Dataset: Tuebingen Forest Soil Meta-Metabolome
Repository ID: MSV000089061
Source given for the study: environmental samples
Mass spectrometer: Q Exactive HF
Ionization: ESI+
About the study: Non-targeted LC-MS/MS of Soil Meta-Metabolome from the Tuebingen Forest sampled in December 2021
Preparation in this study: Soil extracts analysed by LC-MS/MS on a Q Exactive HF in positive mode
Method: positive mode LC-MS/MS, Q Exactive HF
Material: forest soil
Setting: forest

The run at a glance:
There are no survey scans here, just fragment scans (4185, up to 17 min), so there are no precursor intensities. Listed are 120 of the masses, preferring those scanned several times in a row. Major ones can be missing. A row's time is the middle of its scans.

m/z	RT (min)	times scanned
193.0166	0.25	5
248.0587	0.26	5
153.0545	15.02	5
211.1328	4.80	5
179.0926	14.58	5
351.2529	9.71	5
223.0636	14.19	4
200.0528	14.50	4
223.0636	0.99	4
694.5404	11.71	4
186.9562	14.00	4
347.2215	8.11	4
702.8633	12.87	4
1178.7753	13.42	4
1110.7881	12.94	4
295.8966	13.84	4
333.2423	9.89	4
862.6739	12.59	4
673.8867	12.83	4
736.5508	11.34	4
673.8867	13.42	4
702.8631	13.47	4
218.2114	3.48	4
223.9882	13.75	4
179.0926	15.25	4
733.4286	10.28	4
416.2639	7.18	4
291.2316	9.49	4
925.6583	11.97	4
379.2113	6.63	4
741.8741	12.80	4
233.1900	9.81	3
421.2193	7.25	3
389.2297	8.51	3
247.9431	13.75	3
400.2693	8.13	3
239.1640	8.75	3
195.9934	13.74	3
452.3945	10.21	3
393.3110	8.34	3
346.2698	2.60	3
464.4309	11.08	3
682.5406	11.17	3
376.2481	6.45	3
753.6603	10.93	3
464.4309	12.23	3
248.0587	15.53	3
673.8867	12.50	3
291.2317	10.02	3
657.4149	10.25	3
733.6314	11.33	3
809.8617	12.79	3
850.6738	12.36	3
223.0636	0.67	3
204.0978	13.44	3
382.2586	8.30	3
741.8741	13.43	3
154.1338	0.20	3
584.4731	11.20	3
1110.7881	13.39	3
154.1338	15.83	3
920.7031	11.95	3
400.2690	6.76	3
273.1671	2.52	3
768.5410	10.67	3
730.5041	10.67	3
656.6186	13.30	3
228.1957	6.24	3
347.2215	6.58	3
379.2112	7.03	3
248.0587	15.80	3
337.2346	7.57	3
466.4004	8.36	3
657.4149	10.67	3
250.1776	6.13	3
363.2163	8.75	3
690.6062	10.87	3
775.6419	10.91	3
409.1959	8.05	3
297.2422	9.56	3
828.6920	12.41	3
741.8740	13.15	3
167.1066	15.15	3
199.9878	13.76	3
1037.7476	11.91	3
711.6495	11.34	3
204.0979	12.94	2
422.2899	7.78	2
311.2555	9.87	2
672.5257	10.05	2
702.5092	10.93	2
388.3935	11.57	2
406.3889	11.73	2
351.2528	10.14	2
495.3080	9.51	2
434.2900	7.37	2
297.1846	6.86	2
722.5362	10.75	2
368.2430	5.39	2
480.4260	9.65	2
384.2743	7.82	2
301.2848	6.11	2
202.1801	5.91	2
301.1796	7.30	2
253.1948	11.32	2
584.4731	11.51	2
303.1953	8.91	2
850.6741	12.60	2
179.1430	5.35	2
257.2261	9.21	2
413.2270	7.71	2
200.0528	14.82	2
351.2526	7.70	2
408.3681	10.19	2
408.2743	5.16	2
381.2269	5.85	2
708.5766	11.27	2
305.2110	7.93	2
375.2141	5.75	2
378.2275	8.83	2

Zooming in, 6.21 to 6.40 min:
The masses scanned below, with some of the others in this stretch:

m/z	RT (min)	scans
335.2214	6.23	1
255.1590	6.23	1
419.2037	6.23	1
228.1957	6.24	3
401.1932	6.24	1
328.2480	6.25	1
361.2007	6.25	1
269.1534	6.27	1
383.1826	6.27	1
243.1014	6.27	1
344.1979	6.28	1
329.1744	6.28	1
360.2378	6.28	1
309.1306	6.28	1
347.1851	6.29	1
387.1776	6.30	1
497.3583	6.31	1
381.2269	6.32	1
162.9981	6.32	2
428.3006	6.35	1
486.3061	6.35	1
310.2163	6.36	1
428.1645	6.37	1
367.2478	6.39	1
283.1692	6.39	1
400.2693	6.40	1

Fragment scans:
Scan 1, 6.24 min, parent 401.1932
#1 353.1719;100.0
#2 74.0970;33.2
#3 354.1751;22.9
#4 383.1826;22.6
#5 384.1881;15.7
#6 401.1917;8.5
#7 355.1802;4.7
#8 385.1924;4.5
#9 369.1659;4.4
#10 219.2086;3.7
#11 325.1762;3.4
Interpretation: Best ion formula, uncertain: C21H30NaO6+. Confidence 0.66.
Annotated peaks: 353.1719 C20H26NaO4+ loss of CH4O2; 383.1826 C21H28NaO5+ loss of H2O; 401.1917 precursor

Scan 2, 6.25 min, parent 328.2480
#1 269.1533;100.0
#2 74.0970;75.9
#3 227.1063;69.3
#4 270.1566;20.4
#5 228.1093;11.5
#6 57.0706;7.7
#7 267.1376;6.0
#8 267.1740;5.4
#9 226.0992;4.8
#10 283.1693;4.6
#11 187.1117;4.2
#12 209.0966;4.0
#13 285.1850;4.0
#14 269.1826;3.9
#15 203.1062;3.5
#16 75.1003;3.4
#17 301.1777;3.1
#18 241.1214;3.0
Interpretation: Ion C18H34NO4+, likely [M+H]+ of C18H33NO4; structure open. Much of the strong signal is not assigned to this ion.

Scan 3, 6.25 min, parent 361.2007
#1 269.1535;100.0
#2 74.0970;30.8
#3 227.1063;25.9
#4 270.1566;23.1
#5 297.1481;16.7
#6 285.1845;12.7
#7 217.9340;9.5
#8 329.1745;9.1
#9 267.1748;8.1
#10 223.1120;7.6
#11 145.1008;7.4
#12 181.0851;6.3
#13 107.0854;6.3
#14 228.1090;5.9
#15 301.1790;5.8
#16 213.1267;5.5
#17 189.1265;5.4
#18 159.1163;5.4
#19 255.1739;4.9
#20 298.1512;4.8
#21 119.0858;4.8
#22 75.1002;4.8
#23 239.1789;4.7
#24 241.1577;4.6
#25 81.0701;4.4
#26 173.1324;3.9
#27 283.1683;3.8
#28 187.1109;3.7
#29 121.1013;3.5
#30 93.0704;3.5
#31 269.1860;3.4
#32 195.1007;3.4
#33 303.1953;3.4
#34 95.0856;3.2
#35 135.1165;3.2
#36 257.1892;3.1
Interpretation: Ion C21H29O5+, likely [M+H]+ of C21H28O5; structure open. Confidence 0.74.
Annotated peaks: 81.0701 C6H9+; 107.0854 C8H11+; 119.0858 C9H11+; 145.1008 C11H13+; 159.1163 C12H15+; 213.1267 C15H17O+ loss of C6H12O4; 227.1063 C15H15O2+ loss of C6H14O3; 239.1789 C18H23+ loss of C3H6O5; 255.1739 C18H23O+ loss of C3H6O4; 267.1748 C19H23O+ loss of C2H6O4; 269.1535 C18H21O2+ loss of C3H8O3; 285.1845 C19H25O2+ loss of C2H4O3; 297.1481 C19H21O3+; 329.1745 C20H25O4+ loss of CH4O

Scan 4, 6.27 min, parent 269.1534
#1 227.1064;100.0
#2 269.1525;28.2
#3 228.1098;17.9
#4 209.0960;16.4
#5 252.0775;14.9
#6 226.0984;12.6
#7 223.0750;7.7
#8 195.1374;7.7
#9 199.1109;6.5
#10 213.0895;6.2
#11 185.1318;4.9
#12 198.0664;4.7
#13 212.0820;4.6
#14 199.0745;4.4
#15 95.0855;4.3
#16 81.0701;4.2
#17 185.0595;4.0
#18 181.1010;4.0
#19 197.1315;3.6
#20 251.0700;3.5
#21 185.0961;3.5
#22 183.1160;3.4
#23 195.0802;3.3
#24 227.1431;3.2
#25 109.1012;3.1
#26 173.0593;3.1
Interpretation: Ion C18H21O2+, likely [M+H]+ of C18H20O2; structure open. Confidence 0.79.
Annotated peaks: 81.0701 C6H9+ loss of C12H12O2; 95.0855 C7H11+ loss of C11H10O2; 181.1010 C14H13+ loss of C4H8O2; 185.0595 C12H9O2+ loss of C6H12; 185.1318 C14H17+ loss of C4H4O2; 209.0960 C15H13O+ loss of C3H8O; 226.0984 C15H14O2+•; 227.1064 C15H15O2+ loss of C3H6; 269.1525 precursor

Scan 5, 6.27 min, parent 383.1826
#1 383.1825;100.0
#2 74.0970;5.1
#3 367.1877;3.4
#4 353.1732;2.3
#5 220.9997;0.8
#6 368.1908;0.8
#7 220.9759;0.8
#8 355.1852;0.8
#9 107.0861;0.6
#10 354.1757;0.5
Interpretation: Ion C21H28NaO5+, likely [M+Na]+ of C21H28O5; structure open.

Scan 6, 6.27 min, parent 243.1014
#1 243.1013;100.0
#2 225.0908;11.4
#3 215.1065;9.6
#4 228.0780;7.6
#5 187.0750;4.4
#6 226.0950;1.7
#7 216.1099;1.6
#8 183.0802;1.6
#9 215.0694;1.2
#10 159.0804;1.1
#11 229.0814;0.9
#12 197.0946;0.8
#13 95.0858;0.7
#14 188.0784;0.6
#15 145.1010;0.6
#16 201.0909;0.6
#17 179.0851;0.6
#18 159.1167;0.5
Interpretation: Ion formula C15H15O3+; adduct and structure open. Confidence 1.00.
Annotated peaks: 95.0858 C7H11+ loss of C8H4O3; 145.1010 C11H13+ loss of C4H2O3; 159.0804 C11H11O+ loss of C4H4O2; 159.1167 C12H15+ loss of C3O3; 179.0851 C14H11+ loss of CH2O2 + H2O; 183.0802 C13H11O+ loss of C2H4O2; 187.0750 C12H11O2+ loss of C3H4O; 201.0909 C13H13O2+ loss of C2H2O; 215.1065 C14H15O2+ loss of CO; 225.0908 C15H13O2+ loss of H2O; 228.0780 C14H12O3+•; 243.1013 precursor

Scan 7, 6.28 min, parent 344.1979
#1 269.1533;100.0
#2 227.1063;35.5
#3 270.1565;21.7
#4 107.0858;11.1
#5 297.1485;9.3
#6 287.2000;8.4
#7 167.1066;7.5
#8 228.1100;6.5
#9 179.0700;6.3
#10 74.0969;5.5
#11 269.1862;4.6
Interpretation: Small ions: 107.0858 C8H11+, 74.0969 C4H12N+.

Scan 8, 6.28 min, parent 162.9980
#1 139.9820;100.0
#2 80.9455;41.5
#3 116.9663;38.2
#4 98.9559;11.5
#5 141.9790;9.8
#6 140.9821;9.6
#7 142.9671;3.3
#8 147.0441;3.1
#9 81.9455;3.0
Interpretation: Likely inorganic or metal-containing ion. Confidence 0.80.

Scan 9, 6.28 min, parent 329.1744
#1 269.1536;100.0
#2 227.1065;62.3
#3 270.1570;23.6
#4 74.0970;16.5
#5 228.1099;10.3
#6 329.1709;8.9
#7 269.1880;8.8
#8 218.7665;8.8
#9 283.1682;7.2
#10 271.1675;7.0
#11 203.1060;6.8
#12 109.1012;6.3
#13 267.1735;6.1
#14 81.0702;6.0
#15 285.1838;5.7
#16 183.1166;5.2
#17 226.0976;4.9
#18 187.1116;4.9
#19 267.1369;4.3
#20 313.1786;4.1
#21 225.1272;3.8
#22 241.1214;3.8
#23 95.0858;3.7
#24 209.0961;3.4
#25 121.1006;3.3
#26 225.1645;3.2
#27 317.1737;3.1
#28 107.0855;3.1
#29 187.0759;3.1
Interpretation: Ion C20H25O4+, likely [M+H]+ of C20H24O4; structure open. Confidence 0.72.
Annotated peaks: 81.0702 C6H9+; 109.1012 C8H13+; 183.1166 C14H15+ loss of C6H10O4; 187.1116 C13H15O+ loss of C7H10O3; 203.1060 C13H15O2+ loss of C7H10O2; 227.1065 C15H15O2+ loss of C5H10O2; 269.1536 C18H21O2+ loss of C2H4O2

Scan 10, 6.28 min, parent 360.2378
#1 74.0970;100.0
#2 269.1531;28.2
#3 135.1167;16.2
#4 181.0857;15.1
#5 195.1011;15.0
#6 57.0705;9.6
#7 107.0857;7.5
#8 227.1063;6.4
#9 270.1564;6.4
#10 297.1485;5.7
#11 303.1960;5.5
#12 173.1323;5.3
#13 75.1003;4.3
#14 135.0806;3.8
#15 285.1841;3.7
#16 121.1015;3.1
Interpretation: Best ion formula, uncertain: C18H34NO6+. A better scan would help confirm this. Confidence 0.75.
Annotated peaks: 57.0705 C4H9+; 74.0970 C4H12N+; 107.0857 C8H11+; 135.1167 C10H15+; 173.1323 C13H17+; 181.0857 C10H13O3+; 195.1011 C11H15O3+

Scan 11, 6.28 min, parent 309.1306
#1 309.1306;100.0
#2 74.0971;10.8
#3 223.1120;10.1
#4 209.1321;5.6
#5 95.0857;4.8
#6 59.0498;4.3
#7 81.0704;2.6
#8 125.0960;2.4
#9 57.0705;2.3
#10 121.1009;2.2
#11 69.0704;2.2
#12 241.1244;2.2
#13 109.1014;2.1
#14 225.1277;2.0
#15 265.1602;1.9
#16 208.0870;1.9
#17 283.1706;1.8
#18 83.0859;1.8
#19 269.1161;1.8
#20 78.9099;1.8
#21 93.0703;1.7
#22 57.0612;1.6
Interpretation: Small ions: 125.0960 C8H13O+, 109.1014 C8H13+, 95.0857 C7H11+, 93.0703 C7H9+, 83.0859 C6H11+, 81.0704 C6H9+, 69.0704 C5H9+.

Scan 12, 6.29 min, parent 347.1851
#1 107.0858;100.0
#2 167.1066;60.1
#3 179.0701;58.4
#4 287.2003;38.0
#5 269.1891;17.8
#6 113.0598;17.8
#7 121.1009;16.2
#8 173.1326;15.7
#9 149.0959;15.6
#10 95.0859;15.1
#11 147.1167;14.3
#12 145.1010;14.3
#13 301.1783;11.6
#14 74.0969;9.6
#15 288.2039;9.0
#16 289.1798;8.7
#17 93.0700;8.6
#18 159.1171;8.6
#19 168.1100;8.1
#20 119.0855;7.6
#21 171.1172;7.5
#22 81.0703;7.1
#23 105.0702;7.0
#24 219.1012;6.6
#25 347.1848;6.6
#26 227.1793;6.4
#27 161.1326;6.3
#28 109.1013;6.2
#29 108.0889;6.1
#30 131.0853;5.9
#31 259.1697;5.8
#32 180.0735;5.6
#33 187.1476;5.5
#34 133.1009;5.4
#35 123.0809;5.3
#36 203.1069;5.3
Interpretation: Ion formula C20H27O5+; adduct and structure open. Confidence 1.00.
Annotated peaks: 81.0703 C6H9+; 93.0700 C7H9+; 95.0859 C7H11+; 105.0702 C8H9+; 107.0858 C8H11+; 109.1013 C8H13+; 113.0598 C6H9O2+; 119.0855 C9H11+; 123.0809 C8H11O+; 131.0853 C10H11+; 145.1010 C11H13+; 147.1167 C11H15+; 149.0959 C10H13O+ loss of C10H14O4; 159.1171 C12H15+ loss of C8H12O5; 161.1326 C12H17+ loss of C8H10O5; 167.1066 C10H15O2+ loss of C10H12O3; 171.1172 C13H15+ loss of C7H12O5; 173.1326 C13H17+ loss of C7H10O5; 179.0701 C10H11O3+ loss of C10H16O2; 187.1476 C14H19+ loss of C6H8O5; 203.1069 C13H15O2+ loss of C7H12O3; 219.1012 C13H15O3+ loss of C7H12O2; 227.1793 C17H23+ loss of C3H4O5; 259.1697 C17H23O2+ loss of C3H4O3; 289.1798 C18H25O3+ loss of C2H2O2; 347.1848 precursor

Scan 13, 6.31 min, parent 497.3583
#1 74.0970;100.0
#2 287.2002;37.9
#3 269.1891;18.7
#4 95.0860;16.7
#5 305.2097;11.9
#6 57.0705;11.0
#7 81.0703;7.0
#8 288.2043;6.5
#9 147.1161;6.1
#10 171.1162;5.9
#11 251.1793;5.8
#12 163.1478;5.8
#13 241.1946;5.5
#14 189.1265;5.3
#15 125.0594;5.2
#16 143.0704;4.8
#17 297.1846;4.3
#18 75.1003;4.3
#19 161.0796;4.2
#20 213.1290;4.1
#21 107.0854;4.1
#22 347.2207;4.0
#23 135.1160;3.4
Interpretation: Best ion formula, uncertain: C27H49N2O6+. This ion alone may not settle the call. Confidence 0.69.
Annotated peaks: 57.0705 C4H9+; 74.0970 C4H12N+; 81.0703 C6H9+; 95.0860 C7H11+; 107.0854 C8H11+; 125.0594 C7H9O2+; 143.0704 C7H11O3+; 147.1161 C11H15+; 163.1478 C12H19+; 171.1162 C13H15+; 241.1946 C18H25+; 251.1793 C19H23+

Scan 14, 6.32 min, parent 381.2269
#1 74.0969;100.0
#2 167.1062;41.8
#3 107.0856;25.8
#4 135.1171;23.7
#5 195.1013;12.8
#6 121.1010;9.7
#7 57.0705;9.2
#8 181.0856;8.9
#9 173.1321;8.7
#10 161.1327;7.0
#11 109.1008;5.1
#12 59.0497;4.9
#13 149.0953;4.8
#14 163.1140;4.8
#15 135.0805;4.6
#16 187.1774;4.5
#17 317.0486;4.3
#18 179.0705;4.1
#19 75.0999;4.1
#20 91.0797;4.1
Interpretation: Ion C21H33O6+, likely [M+H]+ of C21H32O6; structure open. A better scan would help confirm this. Confidence 0.70.
Annotated peaks: 57.0705 C4H9+; 59.0497 C3H7O+; 107.0856 C8H11+; 109.1008 C8H13+; 135.0805 C9H11O+; 135.1171 C10H15+; 149.0953 C10H13O+; 161.1327 C12H17+; 167.1062 C10H15O2+; 173.1321 C13H17+; 179.0705 C10H11O3+; 181.0856 C10H13O3+; 195.1013 C11H15O3+ loss of C10H18O3

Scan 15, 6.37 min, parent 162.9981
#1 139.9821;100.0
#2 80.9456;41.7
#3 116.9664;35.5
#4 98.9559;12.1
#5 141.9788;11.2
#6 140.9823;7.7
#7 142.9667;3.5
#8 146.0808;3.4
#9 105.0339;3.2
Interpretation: Likely inorganic or metal-containing ion. Confidence 0.80.

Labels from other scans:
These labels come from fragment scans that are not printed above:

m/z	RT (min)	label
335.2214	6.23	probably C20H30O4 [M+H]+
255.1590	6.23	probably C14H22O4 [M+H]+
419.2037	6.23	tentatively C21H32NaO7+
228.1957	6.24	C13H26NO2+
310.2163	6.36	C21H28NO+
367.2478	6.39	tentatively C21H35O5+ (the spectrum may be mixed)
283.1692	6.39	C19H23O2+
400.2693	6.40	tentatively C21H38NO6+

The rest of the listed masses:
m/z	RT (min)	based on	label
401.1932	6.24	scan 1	tentatively C21H30NaO6+
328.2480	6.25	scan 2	probably C18H33NO4 [M+H]+ (the spectrum may be mixed)
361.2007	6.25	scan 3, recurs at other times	probably C21H28O5 [M+H]+ (perhaps background, or a peak's tail)
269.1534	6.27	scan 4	probably C18H20O2 [M+H]+
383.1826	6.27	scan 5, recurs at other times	probably C21H28O5 [M+Na]+ (perhaps background, or a peak's tail)
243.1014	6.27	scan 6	C15H15O3+
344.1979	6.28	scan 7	unassigned
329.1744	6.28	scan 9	probably C20H24O4 [M+H]+
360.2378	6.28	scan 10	tentatively C18H34NO6+
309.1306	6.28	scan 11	unassigned
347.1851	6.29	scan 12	C20H27O5+
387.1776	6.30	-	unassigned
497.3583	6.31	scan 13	tentatively C27H49N2O6+
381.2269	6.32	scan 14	probably C21H32O6 [M+H]+
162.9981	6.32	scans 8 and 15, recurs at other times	probably an inorganic or metal-containing ion (perhaps background, or a peak's tail)
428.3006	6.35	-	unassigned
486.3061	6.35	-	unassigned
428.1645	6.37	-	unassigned